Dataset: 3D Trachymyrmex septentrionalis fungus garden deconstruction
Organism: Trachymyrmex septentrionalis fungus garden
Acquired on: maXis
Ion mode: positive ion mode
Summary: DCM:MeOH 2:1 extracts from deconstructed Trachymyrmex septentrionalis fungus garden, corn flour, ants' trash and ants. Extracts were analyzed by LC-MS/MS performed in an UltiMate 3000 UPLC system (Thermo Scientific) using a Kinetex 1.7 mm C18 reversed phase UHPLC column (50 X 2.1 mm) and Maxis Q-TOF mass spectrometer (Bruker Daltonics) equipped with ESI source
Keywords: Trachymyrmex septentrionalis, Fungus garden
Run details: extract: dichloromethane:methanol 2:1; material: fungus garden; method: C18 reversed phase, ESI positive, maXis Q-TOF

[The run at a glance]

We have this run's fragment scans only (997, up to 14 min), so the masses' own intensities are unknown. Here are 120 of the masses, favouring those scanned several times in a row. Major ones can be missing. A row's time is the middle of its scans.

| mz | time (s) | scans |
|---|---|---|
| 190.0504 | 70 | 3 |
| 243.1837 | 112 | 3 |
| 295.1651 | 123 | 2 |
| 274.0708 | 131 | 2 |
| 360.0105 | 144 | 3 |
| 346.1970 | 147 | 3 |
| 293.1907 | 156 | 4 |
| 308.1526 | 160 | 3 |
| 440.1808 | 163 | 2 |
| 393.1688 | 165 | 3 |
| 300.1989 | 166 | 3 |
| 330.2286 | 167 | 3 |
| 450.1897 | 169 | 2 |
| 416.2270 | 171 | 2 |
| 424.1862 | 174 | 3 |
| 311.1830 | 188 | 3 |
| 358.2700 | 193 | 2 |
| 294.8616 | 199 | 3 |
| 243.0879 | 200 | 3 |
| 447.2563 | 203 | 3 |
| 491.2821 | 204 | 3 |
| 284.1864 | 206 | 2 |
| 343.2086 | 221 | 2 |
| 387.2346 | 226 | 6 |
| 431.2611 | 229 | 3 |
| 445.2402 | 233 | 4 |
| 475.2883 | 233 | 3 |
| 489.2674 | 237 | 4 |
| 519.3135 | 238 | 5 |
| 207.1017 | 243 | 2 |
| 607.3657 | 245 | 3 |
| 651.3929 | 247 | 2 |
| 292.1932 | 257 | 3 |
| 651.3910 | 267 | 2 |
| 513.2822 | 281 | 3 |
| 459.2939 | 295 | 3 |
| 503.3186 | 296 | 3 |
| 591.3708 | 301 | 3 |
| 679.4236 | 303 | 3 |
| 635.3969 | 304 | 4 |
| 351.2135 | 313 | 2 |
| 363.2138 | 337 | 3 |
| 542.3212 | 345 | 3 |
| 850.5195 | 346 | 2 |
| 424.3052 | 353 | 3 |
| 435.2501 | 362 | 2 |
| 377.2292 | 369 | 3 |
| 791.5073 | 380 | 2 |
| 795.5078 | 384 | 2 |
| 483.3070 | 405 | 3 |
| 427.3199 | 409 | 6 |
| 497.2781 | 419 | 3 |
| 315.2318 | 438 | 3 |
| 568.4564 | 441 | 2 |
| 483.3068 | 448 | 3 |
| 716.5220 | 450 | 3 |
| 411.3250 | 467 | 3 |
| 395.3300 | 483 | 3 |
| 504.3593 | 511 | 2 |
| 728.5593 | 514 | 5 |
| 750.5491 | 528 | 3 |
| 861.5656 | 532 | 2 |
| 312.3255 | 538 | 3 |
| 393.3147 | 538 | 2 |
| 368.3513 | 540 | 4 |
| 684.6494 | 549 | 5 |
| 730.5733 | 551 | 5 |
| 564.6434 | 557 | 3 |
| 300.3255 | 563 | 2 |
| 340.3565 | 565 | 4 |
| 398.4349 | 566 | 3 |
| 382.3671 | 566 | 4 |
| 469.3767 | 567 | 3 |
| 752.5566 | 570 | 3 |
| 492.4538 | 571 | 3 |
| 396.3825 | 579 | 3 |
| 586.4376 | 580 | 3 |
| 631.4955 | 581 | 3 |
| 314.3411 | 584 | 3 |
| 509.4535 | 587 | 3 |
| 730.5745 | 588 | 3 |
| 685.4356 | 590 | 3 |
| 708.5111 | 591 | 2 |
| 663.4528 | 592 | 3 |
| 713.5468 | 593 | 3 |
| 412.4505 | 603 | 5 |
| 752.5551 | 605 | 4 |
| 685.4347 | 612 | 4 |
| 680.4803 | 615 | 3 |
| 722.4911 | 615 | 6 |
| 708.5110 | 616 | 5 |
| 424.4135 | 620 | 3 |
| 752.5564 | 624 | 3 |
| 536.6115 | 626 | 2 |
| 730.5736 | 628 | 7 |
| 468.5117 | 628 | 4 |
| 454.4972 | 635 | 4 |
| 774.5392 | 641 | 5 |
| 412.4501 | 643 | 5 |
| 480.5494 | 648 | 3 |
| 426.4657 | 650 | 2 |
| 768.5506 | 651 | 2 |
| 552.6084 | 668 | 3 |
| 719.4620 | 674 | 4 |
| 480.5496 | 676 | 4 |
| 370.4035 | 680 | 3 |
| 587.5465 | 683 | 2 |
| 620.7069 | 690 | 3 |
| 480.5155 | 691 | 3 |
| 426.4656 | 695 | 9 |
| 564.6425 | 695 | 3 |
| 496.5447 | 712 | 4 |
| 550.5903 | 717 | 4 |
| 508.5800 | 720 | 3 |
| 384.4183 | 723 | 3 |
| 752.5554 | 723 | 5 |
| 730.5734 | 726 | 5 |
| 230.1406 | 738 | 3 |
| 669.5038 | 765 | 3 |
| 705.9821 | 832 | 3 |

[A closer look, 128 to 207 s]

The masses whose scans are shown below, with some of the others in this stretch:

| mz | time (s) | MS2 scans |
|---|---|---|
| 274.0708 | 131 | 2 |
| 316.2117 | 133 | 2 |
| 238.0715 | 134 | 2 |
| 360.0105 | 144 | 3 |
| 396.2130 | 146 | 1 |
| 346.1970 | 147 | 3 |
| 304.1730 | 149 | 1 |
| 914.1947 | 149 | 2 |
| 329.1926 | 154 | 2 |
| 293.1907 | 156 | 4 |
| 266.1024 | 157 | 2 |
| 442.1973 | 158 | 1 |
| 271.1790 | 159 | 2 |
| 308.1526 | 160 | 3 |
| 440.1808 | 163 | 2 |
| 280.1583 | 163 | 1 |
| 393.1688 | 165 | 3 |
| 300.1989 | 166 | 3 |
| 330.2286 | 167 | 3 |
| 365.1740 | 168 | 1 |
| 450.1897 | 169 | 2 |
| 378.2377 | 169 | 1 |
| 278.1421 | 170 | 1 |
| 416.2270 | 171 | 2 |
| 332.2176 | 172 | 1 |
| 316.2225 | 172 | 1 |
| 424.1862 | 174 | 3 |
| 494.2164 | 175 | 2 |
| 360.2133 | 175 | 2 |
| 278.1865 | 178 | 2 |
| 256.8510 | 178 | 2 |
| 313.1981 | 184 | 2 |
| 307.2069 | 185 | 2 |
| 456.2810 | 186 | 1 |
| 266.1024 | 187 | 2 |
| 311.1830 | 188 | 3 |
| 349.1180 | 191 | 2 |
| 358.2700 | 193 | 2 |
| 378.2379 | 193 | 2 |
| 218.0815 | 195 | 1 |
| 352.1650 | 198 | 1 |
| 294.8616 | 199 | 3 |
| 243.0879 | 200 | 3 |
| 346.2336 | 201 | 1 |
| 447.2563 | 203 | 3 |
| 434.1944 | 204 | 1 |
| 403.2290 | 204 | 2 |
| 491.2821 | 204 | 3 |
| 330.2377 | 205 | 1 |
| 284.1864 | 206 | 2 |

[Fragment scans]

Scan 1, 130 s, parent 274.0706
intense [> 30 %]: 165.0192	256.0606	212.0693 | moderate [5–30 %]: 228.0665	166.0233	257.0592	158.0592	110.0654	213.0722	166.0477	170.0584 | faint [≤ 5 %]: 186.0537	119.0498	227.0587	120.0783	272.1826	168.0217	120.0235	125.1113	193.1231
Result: C14H12NO5+; most likely C14H11NO5 as [M+H]+. No structure assigned.
Annotated peaks:
- 256.0606: C14H10NO4+ (loss of H2O)
- 228.0665: C13H10NO3+ (loss of CH2O2)
- 165.0192: C8H5O4+ (loss of C6H7NO)
- 119.0498: C8H7O+ (loss of C6H5NO4)

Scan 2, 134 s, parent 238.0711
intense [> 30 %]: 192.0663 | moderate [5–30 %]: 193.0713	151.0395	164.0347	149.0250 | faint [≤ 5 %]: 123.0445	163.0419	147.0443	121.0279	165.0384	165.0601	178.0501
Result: C11H12NO5+; most likely C11H11NO5 as [M+H]+. No structure assigned. Likely class: Carboxylic acids and derivatives.
Annotated peaks:
- 192.0663: C10H10NO3+ (loss of CH2O2)
- 164.0347: C8H6NO3+ (loss of C3H6O2)
- 151.0395: C8H7O3+ (loss of C3H5NO2)
- 147.0443: C9H7O2+ (loss of C2H5NO3)
- 123.0445: C7H7O2+ (loss of C4H5NO3)
- 121.0279: C7H5O2+ (loss of C4H7NO3)
Candidates for C11H11NO5 [M+H]+, with the chance of each:
- CC(C(=O)O)N1Cc2c(O)cc(O)cc2C1=O (in silico): 19%
- none of these: 81%

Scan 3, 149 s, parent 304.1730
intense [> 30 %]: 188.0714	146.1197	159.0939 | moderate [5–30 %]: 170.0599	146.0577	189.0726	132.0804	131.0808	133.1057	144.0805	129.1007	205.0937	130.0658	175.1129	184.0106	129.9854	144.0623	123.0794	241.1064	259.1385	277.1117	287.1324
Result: Small ions: 130.0658 C9H8N+.

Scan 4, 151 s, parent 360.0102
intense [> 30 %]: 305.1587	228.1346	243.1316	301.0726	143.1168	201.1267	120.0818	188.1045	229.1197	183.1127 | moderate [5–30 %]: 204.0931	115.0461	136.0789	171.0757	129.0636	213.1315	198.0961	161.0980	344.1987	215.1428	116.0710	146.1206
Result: Small ions: 120.0818 C8H10N+, 116.0710 C5H10NO2+. Possible markers: 120.0818 (phenylalanine immonium).

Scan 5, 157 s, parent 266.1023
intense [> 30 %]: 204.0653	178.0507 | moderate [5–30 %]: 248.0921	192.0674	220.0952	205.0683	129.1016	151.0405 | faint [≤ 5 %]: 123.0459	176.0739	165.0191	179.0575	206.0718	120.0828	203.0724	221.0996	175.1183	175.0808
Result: [M+H]+ of C13H15NO5; best candidate, uncertain: Meyeroguilline A, O=C(O)CCCCN1Cc2c(O)cc(O)cc2C1=O.
Annotated peaks:
- 248.0921: C13H14NO4+ (loss of H2O)
- 204.0653: C11H10NO3+ (loss of C2H6O2)
- 192.0674: C10H10NO3+ (loss of C3H6O2)
- 178.0507: C9H8NO3+ (loss of C4H8O2)
- 165.0191: C8H5O4+ (loss of C5H11NO)
- 151.0405: C8H7O3+ (loss of C5H9NO2)
Candidates for C13H15NO5 [M+H]+, with the chance of each:
- Meyeroguilline A, O=C(O)CCCCN1Cc2c(O)cc(O)cc2C1=O: 64%
- none of these: 36%

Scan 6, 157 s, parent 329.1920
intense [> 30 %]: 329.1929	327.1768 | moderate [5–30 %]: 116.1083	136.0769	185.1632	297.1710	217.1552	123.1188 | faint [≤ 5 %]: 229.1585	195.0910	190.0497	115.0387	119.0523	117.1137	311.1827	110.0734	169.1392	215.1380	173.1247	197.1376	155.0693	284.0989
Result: Small ions: 136.0769 C8H10NO+, 116.1083 C6H14NO+, 115.0387 C5H7O3+. Possible markers: 136.0769 (tyrosine immonium).

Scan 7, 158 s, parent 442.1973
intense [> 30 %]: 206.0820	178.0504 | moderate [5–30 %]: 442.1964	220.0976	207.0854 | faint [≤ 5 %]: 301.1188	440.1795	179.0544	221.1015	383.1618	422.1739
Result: Tentative composition C23H28N3O6+.
Annotated peaks:
- 442.1964: C23H28N3O6+ precursor
- 301.1188: C16H17N2O4+ (loss of C7H11NO2)
- 220.0976: C12H14NO3+
- 206.0820: C11H12NO3+
- 178.0504: C9H8NO3+

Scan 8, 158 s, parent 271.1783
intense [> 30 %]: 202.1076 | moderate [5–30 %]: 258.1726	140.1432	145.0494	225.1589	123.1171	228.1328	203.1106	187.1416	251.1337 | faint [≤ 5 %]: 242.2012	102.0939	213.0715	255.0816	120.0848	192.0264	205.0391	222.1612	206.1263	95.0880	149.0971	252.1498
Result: Small ions: 140.1432 C9H18N+, 123.1171 C9H15+.

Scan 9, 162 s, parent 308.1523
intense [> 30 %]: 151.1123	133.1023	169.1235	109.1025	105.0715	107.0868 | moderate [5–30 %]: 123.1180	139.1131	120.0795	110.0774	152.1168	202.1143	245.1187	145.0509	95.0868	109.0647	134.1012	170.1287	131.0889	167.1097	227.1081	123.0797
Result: Ion formula C13H26NO5S+; adduct and structure open.
Annotated peaks:
- 169.1235: C10H17O2+ (loss of C3H9NO3S)
- 151.1123: C10H15O+
- 145.0509: C6H9O4+ (loss of C7H17NOS)
- 139.1131: C9H15O+ (loss of C4H11NO4S)
- 134.1012: C6H16NS+ (loss of C7H10O5)
- 133.1023: C10H13+
- 131.0889: C7H15S+ (loss of C6H11NO5)
- 123.1180: C9H15+ (loss of C4H11NO5S)
- 109.1025: C8H13+ (loss of C5H13NO5S)
- 109.0647: C7H9O+
- 107.0868: C8H11+
- 95.0868: C7H11+

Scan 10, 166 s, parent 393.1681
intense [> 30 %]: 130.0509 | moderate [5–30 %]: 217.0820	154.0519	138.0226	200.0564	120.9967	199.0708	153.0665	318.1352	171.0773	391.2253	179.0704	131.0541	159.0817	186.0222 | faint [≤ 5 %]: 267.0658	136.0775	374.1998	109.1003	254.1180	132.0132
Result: C16H29N2O7S+; most likely C16H28N2O7S as [M+H]+. No structure assigned.
Annotated peaks:
- 267.0658: C8H15N2O6S+ (loss of C8H14O)
- 217.0820: C8H13N2O5+ (loss of C8H16O2S)
- 200.0564: C8H10NO5+ (loss of C8H19NO2S)
- 199.0708: C8H11N2O4+ (loss of C8H18O3S)
- 186.0222: C7H8NO3S+
- 179.0704: C10H11O3+
- 171.0773: C7H11N2O3+
- 159.0817: C11H11O+
- 153.0665: C7H9N2O2+
- 138.0226: C3H8NO3S+
- 130.0509: C5H8NO3+
- 120.9967: C3H5O3S+

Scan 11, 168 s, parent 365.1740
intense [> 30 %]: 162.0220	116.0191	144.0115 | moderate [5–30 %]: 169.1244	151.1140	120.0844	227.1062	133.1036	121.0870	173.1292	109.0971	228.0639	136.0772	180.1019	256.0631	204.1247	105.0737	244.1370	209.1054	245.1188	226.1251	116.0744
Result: Tentative composition C15H29N2O6S+. This scan alone may not settle the call.
Annotated peaks:
- 244.1370: C12H22NO2S+ (loss of C3H7NO4)
- 227.1062: C7H19N2O4S+ (loss of C8H10O2)
- 204.1247: C9H18NO4+ (loss of C6H11NO2S)
- 180.1019: C10H14NO2+
- 173.1292: C8H17N2O2+ (loss of C7H12O4S)
- 162.0220: C5H8NO3S+
- 144.0115: C5H6NO2S+
- 136.0772: C8H10NO+
- 121.0870: C5H13O3+
- 120.0844: C5H14NS+
- 105.0737: C5H13S+

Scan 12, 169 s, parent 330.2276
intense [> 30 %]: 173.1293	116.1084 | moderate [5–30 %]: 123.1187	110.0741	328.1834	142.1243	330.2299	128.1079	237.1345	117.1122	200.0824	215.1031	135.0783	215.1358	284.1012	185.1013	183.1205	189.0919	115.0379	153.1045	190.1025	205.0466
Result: Ion formula C17H32NO5+; adduct and structure open. This scan alone may not settle the call. Some main peaks are unassigned, so the spectrum may be mixed.

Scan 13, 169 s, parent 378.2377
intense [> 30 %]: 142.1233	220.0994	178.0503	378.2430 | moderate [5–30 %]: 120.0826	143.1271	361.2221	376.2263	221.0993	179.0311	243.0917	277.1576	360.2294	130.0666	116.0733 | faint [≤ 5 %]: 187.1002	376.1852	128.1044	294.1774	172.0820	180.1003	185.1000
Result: Tentative composition C20H32N3O4+. This scan alone may not settle the call.
Annotated peaks:
- 378.2430: C20H32N3O4+ precursor
- 360.2294: C20H30N3O3+ (loss of H2O)
- 178.0503: C9H8NO3+
- 142.1233: C8H16NO+
- 130.0666: C9H8N+

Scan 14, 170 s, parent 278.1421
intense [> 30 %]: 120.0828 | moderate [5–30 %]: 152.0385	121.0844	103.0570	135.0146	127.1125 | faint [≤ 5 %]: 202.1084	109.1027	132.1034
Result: Ion formula C12H24NO4S+; adduct and structure open. This scan alone may not settle the call.

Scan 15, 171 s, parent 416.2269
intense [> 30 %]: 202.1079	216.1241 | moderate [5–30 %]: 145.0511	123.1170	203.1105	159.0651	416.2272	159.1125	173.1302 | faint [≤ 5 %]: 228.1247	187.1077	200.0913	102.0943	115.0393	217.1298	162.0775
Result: C20H34NO8+; most likely C20H33NO8 as [M+H]+. No structure assigned. This scan alone may not settle the call.
Annotated peaks:
- 416.2272: C20H34NO8+ precursor
- 228.1247: C11H18NO4+ (loss of C9H16O4)
- 216.1241: C10H18NO4+
- 202.1079: C9H16NO4+
- 159.0651: C7H11O4+
- 145.0511: C6H9O4+
- 123.1170: C9H15+
Candidates for C20H33NO8 [M+H]+, with the chance of each:
- COC(=O)CCC(=O)OCCN1C(C)(C)CC(OC(=O)CCC(=O)O)CC1(C)C (in silico): 16%
- none of these: 84%

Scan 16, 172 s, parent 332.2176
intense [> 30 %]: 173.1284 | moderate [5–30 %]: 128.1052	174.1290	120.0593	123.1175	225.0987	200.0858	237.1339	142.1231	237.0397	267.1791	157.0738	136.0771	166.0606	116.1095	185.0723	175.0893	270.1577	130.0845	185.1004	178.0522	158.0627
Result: Tentative composition C15H30N3O5+.
Annotated peaks:
- 173.1284: C8H17N2O2+ (loss of C7H13NO3)
- 166.0606: C7H8N3O2+
- 142.1231: C8H16NO+ (loss of C7H14N2O4)
- 136.0771: C8H10NO+
- 123.1175: C9H15+
Candidates for C15H29N3O5 [M+H]+, with the chance of each:
- Ser-Leu-Leu, CC(C)CC(NC(=O)C(CC(C)C)NC(=O)C(N)CO)C(=O)O: 15%
- Thr-Val-Leu, CC(C)CC(NC(=O)C(NC(=O)C(N)C(C)O)C(C)C)C(=O)O: 13%
- Ser-Ile-Leu, CCC(C)C(NC(=O)C(N)CO)C(=O)NC(CC(C)C)C(=O)O: 6%
- Ser-Ile-Ile, CCC(C)C(NC(=O)C(NC(=O)C(N)CO)C(C)CC)C(=O)O: 5%
- none of these: 61%

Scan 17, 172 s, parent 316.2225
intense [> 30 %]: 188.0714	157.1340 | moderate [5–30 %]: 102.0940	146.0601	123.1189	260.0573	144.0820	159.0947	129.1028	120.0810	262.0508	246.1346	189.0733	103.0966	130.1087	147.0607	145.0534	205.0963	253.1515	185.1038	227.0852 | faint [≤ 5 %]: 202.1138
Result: Tentative composition C15H30N3O4+. This spectrum alone may not be enough to confirm it. Some main peaks are unassigned, so the spectrum may be mixed.

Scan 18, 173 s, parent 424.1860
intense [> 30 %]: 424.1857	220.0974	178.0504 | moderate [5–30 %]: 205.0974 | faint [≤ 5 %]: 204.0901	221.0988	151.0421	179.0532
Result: C23H26N3O5+; most likely C23H25N3O5 as [M+H]+. No structure assigned.
Annotated peaks:
- 424.1857: C23H26N3O5+ precursor
- 220.0974: C12H14NO3+
- 205.0974: C11H13N2O2+
- 204.0901: C11H12N2O2+•
- 178.0504: C9H8NO3+

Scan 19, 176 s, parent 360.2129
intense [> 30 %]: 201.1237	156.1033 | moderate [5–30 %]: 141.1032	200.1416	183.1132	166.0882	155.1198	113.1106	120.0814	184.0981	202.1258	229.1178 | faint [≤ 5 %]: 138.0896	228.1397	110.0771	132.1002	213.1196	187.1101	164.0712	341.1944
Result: C16H30N3O6+; most likely C16H29N3O6 as [M+H]+. No structure assigned.
Annotated peaks:
- 229.1178: C10H17N2O4+ (loss of C6H13NO2)
- 228.1397: C15H18NO+
- 201.1237: C9H17N2O3+ (loss of C7H13NO3)
- 184.0981: C9H14NO3+ (loss of C7H16N2O3)
- 183.1132: C9H15N2O2+ (loss of C7H15NO4)
- 156.1033: C8H14NO2+
- 141.1032: C7H13N2O+
- 120.0814: C8H10N+

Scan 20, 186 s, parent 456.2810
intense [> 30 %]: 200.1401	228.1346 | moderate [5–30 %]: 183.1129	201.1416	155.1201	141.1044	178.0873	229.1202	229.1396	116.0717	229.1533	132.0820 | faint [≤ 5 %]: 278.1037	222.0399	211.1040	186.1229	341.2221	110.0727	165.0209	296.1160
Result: C21H38N5O6+; most likely C21H37N5O6 as [M+H]+. No structure assigned.
Annotated peaks:
- 229.1202: C10H17N2O4+
- 228.1346: C10H18N3O3+
- 200.1401: C9H18N3O2+
- 183.1129: C9H15N2O2+
- 178.0873: C10H12NO2+
- 132.0820: C9H10N+
- 116.0717: C5H10NO2+
Candidates for C21H37N5O6 [M+H]+, with the chance of each:
- CC(C)CC(NC(=O)C(N)CC(N)=O)C(=O)NC(CC(C)C)C(=O)N1CCCC1C(=O)O (in silico): 5%
- CCC(C)C(NC(=O)C(N)CC(N)=O)C(=O)NC(CC(C)C)C(=O)N1CCCC1C(=O)O (in silico): 4%
- CCC(C)C(NC(=O)C(CC(C)C)NC(=O)C(N)CC(N)=O)C(=O)N1CCCC1C(=O)O (in silico): 3%
- none of these: 88%

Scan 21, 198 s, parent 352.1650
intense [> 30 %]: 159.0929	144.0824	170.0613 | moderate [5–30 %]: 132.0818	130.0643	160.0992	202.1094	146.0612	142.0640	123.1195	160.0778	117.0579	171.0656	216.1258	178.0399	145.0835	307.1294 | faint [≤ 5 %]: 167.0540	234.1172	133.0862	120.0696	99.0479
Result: [M+H]+ of C20H21N3O3. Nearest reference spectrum Trp-Phe, NC(Cc1c[nH]c2ccccc12)C(=O)NC(Cc1ccccc1)C(=O)O; the fit is partial, so an isomer is as likely.
Annotated peaks:
- 170.0613: C11H8NO+ (loss of C9H14N2O2)
- 159.0929: C10H11N2+ (loss of C10H11NO3)
- 146.0612: C9H8NO+
- 144.0824: C10H10N+
- 132.0818: C9H10N+

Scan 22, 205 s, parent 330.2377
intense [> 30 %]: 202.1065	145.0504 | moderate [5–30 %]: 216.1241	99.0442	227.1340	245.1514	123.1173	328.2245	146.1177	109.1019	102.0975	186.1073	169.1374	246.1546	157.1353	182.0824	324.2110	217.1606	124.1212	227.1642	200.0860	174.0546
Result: Small ions: 123.1173 C9H15+, 109.1019 C8H13+.

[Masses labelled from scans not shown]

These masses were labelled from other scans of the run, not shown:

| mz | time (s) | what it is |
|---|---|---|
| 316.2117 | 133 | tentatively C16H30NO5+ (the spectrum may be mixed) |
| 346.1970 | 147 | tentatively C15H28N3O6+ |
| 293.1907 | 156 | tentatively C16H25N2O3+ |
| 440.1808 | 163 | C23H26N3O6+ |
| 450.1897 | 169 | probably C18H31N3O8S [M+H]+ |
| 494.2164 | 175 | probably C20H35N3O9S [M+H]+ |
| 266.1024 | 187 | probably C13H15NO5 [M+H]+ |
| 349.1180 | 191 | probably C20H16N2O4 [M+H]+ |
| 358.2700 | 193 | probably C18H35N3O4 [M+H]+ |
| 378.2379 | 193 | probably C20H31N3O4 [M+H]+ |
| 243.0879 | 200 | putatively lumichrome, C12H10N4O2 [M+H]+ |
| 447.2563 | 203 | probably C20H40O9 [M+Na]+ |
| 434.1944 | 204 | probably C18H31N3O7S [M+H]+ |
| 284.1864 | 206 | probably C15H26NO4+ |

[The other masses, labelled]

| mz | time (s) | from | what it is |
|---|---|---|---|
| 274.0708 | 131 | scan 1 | probably C14H11NO5 [M+H]+ |
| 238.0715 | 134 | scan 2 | probably C11H11NO5 [M+H]+ |
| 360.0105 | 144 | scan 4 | not assigned |
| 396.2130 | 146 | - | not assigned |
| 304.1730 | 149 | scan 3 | not assigned |
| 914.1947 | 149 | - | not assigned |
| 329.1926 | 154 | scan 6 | not assigned |
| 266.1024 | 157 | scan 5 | tentatively Meyeroguilline A, C13H15NO5 [M+H]+ |
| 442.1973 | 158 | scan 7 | tentatively C23H28N3O6+ |
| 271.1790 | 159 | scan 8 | not assigned |
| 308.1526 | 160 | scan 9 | C13H26NO5S+ |
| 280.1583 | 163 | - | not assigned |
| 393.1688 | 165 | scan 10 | probably C16H28N2O7S [M+H]+ |
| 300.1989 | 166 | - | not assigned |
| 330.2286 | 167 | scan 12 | probably C17H32NO5+ (the spectrum may be mixed) |
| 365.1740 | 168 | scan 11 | tentatively C15H29N2O6S+ |
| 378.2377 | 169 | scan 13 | tentatively C20H32N3O4+ |
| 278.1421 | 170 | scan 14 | probably C12H24NO4S+ |
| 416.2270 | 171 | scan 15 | probably C20H33NO8 [M+H]+ |
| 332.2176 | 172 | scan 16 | tentatively C15H30N3O5+ |
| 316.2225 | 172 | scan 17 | tentatively C15H30N3O4+ (the spectrum may be mixed) |
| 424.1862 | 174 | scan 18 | probably C23H25N3O5 [M+H]+ |
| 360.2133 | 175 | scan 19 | probably C16H29N3O6 [M+H]+ |
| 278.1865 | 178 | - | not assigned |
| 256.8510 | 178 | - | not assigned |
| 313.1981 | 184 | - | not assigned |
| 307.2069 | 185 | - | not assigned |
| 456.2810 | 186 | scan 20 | probably C21H37N5O6 [M+H]+ |
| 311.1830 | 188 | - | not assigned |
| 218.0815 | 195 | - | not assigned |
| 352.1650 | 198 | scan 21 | tentatively Trp-Phe or an isomer, C20H21N3O3 [M+H]+ |
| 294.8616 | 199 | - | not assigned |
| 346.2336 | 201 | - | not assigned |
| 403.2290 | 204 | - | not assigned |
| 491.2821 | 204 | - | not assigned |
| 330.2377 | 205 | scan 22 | not assigned |